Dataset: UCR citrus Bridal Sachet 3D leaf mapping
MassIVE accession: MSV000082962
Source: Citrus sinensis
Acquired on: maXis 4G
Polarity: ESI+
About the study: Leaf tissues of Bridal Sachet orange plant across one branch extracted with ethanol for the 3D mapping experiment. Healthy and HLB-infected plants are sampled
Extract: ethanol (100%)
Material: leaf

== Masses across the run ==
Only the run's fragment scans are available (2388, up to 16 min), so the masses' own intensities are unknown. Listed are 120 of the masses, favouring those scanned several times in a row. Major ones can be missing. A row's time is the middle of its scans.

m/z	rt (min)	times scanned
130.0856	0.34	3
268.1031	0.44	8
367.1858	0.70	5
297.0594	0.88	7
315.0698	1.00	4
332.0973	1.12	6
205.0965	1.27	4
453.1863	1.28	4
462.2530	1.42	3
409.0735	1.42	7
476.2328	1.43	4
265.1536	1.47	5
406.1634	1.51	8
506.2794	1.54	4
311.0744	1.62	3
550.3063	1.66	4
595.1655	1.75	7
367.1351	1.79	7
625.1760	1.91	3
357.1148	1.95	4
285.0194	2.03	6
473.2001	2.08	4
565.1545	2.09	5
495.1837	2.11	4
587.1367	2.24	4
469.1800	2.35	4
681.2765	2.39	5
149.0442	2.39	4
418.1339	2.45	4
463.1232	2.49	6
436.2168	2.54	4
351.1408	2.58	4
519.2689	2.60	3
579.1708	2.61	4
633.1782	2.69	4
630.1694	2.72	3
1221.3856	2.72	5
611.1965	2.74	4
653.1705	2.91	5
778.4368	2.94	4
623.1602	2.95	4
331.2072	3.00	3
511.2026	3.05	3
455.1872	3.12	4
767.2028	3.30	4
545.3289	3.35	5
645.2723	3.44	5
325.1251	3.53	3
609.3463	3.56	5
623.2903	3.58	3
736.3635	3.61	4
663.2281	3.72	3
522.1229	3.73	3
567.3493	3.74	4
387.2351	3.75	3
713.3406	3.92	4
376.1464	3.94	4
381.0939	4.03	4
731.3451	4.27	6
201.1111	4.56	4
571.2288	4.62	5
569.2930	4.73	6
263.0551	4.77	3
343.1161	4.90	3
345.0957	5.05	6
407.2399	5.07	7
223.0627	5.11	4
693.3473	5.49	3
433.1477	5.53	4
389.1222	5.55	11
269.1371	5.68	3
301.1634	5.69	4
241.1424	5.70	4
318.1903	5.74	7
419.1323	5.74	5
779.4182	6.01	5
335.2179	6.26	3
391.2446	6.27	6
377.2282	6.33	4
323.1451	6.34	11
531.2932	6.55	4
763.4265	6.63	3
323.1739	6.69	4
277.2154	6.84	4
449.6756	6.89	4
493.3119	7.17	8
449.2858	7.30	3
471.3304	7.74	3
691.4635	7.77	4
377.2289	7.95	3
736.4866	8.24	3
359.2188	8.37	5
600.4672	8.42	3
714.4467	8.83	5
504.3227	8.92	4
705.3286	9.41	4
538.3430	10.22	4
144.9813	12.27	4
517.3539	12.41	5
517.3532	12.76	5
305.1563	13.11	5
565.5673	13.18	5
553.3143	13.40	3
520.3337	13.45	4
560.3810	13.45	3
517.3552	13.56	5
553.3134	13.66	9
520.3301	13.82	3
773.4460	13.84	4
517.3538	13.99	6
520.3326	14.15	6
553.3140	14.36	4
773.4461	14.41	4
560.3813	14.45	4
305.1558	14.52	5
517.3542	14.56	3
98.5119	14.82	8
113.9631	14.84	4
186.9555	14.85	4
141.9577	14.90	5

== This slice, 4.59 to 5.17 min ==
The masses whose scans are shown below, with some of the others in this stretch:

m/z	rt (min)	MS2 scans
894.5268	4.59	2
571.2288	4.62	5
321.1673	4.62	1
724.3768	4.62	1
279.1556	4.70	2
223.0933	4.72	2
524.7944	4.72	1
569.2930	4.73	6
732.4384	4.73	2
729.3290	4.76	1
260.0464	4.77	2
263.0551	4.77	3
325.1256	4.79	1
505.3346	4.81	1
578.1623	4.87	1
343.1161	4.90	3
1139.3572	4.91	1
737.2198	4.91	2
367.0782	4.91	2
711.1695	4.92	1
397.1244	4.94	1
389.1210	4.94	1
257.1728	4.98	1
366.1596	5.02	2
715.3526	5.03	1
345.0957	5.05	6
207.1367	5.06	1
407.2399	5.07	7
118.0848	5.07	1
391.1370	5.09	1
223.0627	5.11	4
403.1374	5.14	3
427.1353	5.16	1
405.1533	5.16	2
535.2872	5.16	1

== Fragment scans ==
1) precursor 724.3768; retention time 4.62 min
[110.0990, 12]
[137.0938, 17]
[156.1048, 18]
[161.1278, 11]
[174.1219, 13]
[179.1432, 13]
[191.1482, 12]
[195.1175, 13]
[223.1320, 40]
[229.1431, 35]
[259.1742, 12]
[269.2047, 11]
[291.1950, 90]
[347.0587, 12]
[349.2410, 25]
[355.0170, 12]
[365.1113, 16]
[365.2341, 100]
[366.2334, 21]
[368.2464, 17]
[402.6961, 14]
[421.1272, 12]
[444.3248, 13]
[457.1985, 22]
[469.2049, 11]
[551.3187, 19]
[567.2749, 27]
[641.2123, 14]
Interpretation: Ion formula probably C33H58NO16+. Another ion of the same compound would help confirm this. (p = 0.66).
Peak assignments:
551.3187 C30H47O9+
347.0587 C13H15O11+
291.1950 C18H27O3+
229.1431 C12H21O4+
223.1320 C13H19O3+
195.1175 C15H15+
179.1432 C12H19O+

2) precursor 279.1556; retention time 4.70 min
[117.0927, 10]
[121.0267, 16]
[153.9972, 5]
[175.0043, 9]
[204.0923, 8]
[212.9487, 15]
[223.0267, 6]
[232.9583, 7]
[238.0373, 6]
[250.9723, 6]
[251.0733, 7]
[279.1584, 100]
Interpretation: Ion formula probably C14H24NaO4+. Another ion of the same compound would help confirm this.

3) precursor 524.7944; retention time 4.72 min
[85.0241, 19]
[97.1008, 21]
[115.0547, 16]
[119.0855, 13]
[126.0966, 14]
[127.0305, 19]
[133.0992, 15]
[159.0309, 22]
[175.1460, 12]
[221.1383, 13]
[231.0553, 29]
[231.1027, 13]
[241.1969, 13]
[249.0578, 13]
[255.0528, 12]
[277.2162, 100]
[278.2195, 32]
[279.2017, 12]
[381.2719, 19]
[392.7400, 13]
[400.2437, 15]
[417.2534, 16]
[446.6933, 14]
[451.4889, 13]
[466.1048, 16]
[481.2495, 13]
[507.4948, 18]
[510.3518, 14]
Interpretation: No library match. No formula scored well. Fragments with one fitting formula: 119.0855 C9H11+, 115.0547 C9H7+, 97.1008 C7H13+.

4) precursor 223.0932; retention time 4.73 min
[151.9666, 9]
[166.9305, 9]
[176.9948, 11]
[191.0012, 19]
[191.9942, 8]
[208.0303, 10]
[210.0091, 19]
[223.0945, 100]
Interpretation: Likely siloxane background ion. This scan alone may not settle the call. (p = 0.93)

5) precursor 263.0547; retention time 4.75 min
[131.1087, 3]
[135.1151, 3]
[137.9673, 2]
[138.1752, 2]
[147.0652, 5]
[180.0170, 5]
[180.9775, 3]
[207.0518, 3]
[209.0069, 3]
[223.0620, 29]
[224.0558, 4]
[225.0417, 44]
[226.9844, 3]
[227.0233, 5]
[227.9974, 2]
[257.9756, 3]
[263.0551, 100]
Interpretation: Likely siloxane background ion. (p = 0.95)

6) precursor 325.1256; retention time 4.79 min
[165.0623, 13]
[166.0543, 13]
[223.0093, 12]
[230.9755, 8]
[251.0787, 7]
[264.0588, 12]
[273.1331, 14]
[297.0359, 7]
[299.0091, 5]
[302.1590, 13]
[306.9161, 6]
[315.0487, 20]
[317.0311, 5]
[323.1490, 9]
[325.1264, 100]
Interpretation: Ion formula C14H22NaO7+; adduct and structure open. Another ion of the same compound would help confirm this.

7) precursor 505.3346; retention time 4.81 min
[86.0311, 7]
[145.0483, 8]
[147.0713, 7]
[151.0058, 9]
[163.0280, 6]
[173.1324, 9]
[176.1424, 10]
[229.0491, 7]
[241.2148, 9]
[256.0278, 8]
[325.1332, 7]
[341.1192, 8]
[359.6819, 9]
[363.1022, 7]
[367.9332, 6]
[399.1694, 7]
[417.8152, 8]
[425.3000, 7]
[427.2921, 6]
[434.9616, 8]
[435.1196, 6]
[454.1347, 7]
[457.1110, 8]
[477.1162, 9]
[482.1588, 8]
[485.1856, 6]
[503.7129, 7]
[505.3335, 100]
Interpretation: Ion formula probably C24H50NaO9+. Another ion of the same compound would help confirm this.

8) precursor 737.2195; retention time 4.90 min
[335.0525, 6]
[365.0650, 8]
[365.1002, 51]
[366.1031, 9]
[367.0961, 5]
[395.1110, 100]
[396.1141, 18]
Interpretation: Ion formula probably C32H42NaO18+. This scan alone may not settle the call. (p = 0.77)

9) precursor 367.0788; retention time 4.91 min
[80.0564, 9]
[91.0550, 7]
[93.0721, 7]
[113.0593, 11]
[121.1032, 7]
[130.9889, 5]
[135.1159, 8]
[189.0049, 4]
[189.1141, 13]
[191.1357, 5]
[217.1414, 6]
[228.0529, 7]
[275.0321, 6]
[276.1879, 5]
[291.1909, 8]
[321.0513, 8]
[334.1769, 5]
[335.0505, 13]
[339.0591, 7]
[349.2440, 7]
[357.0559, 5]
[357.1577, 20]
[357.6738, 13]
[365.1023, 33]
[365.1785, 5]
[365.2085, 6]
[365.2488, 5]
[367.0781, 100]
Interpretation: Ion formula probably C18H16NaO7+. This scan alone may not settle the call.

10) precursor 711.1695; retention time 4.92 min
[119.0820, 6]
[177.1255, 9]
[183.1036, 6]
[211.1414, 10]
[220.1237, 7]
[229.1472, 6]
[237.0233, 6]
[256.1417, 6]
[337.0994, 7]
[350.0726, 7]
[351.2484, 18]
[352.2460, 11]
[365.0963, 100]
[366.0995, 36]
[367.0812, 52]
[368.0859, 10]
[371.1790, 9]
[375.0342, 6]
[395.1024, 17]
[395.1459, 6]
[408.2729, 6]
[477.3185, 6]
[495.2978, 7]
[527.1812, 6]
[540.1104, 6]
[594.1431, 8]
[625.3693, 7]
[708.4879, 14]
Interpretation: Ion formula probably C36H32NaO14+. This scan alone may not settle the call. (p = 0.81).
Peak assignments:
237.0233 C7H9O9+

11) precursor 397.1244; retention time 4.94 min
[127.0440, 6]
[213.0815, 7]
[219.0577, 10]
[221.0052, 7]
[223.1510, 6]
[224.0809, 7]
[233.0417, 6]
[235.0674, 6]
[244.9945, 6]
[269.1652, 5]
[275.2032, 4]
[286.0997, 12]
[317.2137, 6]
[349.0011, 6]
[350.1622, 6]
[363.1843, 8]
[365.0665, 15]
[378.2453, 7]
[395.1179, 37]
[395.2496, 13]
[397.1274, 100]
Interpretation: Ion formula probably C20H22NaO7+. This scan alone may not settle the call.

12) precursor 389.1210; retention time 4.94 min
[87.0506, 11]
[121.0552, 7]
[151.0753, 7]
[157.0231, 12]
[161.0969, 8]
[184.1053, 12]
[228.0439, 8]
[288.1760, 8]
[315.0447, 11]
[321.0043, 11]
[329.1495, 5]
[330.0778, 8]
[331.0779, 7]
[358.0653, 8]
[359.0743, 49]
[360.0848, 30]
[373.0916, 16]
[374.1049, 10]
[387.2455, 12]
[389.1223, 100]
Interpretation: Ion formula probably C20H21O8+. This scan alone may not settle the call.

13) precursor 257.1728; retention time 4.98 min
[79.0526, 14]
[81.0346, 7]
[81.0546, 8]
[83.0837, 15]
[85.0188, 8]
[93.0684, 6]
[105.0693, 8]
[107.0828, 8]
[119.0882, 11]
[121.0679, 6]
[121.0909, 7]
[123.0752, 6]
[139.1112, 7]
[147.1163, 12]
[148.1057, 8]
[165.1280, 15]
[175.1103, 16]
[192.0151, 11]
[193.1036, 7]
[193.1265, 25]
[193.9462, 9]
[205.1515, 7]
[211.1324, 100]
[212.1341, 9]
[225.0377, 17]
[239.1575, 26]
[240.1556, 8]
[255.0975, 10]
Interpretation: Ion formula probably C14H25O4+. (p = 0.59).
Peak assignments:
211.1324 C12H19O3+ loss of C2H6O
175.1103 C12H15O+
165.1280 C11H17O+ loss of C3H8O3
147.1163 C11H15+
139.1112 C9H15O+
105.0693 C8H9+
93.0684 C7H9+
83.0837 C6H11+
81.0346 C5H5O+
79.0526 C6H7+

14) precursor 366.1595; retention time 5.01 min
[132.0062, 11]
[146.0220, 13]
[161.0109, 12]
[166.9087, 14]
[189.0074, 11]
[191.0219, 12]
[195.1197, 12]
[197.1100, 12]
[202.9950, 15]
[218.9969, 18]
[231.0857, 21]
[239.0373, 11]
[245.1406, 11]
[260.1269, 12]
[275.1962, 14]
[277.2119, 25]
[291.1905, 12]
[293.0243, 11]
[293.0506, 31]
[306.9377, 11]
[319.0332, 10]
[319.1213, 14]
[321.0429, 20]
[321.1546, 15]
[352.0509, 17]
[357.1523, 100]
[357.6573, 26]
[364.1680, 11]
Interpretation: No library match. No formula scored well.

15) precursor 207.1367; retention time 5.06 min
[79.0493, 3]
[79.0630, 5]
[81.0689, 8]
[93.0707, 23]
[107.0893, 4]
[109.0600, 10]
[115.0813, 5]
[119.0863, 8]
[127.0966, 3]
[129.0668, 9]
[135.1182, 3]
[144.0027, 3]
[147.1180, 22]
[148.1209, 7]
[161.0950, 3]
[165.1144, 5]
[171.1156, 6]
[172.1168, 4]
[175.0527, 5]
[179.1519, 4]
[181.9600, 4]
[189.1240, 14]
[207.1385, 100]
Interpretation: Ion formula probably C13H19O2+.

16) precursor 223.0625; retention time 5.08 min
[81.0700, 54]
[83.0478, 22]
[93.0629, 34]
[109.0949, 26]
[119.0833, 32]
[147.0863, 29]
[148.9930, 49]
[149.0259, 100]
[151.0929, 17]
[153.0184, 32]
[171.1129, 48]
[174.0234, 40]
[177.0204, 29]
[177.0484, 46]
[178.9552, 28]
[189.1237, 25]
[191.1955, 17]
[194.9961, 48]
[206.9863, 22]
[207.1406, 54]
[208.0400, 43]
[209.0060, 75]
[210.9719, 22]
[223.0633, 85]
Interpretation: Probably not a sample metabolite as such: calcium adduct ion, CaC10H15O3+. This scan alone may not settle the call. (p = 0.78)

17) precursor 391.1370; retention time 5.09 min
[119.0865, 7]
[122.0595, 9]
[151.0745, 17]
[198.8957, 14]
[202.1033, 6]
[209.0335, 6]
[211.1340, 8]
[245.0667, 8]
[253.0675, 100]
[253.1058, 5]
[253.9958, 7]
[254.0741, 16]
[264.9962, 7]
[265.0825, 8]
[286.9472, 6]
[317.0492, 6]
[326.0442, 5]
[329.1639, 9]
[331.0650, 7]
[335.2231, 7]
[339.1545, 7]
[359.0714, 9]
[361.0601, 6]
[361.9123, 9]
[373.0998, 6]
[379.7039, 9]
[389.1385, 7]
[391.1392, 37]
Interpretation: Ion formula probably C20H23O8+. This scan alone may not settle the call. (p = 0.86).
Peak assignments:
391.1392 precursor
265.0825 C17H13O3+
253.1058 C13H17O5+
253.0675 C12H13O6+
245.0667 C10H13O7+
211.1340 C12H19O3+
151.0745 C9H11O2+
119.0865 C9H11+

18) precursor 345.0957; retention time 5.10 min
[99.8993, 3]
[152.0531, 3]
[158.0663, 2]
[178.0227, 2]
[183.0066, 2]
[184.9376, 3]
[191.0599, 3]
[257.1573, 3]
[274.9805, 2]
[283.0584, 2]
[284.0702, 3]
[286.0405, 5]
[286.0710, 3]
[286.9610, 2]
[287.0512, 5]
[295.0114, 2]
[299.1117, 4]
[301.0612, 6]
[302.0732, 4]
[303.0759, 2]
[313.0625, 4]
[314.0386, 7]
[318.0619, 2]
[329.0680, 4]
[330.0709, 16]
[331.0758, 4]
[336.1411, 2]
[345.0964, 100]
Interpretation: Ion formula probably C18H17O7+.

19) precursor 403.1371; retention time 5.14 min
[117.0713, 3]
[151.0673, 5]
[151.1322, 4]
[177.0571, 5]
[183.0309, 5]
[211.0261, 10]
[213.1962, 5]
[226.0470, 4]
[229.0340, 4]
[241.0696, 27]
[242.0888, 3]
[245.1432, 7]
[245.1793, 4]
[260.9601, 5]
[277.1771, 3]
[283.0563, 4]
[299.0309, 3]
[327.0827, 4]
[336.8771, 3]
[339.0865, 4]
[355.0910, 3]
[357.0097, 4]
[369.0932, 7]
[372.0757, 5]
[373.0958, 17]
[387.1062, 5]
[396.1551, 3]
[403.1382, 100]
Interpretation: Ion formula C21H23O8+; adduct and structure open. This scan alone may not settle the call.

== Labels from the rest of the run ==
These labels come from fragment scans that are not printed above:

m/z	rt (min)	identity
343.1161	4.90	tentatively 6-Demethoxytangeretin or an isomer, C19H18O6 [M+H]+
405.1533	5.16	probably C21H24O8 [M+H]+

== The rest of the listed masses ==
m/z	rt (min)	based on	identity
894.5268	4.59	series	probably a PEG-type polymer or detergent, one of a series with steps of C2H4O
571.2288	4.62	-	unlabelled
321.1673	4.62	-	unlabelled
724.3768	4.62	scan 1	tentatively C33H58NO16+
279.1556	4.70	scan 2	tentatively C14H24NaO4+
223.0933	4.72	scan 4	probably a siloxane background ion
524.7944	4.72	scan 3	unlabelled
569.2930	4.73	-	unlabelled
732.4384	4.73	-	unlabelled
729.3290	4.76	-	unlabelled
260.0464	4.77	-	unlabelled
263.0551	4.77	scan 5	probably a siloxane background ion
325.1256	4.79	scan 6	probably C14H22NaO7+
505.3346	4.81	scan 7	tentatively C24H50NaO9+
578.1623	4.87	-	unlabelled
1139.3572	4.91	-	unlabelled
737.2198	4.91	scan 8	tentatively C32H42NaO18+
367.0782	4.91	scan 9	tentatively C18H16NaO7+
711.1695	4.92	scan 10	tentatively C36H32NaO14+
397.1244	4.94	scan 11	tentatively C20H22NaO7+
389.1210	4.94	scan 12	tentatively C20H21O8+
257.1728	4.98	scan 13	tentatively C14H25O4+
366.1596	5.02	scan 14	unlabelled
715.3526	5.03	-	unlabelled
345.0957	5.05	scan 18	tentatively C18H17O7+
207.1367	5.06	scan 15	tentatively C13H19O2+
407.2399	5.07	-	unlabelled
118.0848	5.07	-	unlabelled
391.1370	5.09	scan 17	tentatively C20H23O8+
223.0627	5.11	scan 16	probably a calcium adduct ion
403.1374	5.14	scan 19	probably C21H23O8+
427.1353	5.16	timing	probably [M+Na]+ of the molecule that gives 405.1533 (C21H24O8)
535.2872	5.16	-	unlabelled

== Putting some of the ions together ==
- At 5.16 min, 2 masses probably come from one molecule, C21H24O8: 405.1533 [M+H]+ and 427.1353 [M+Na]+.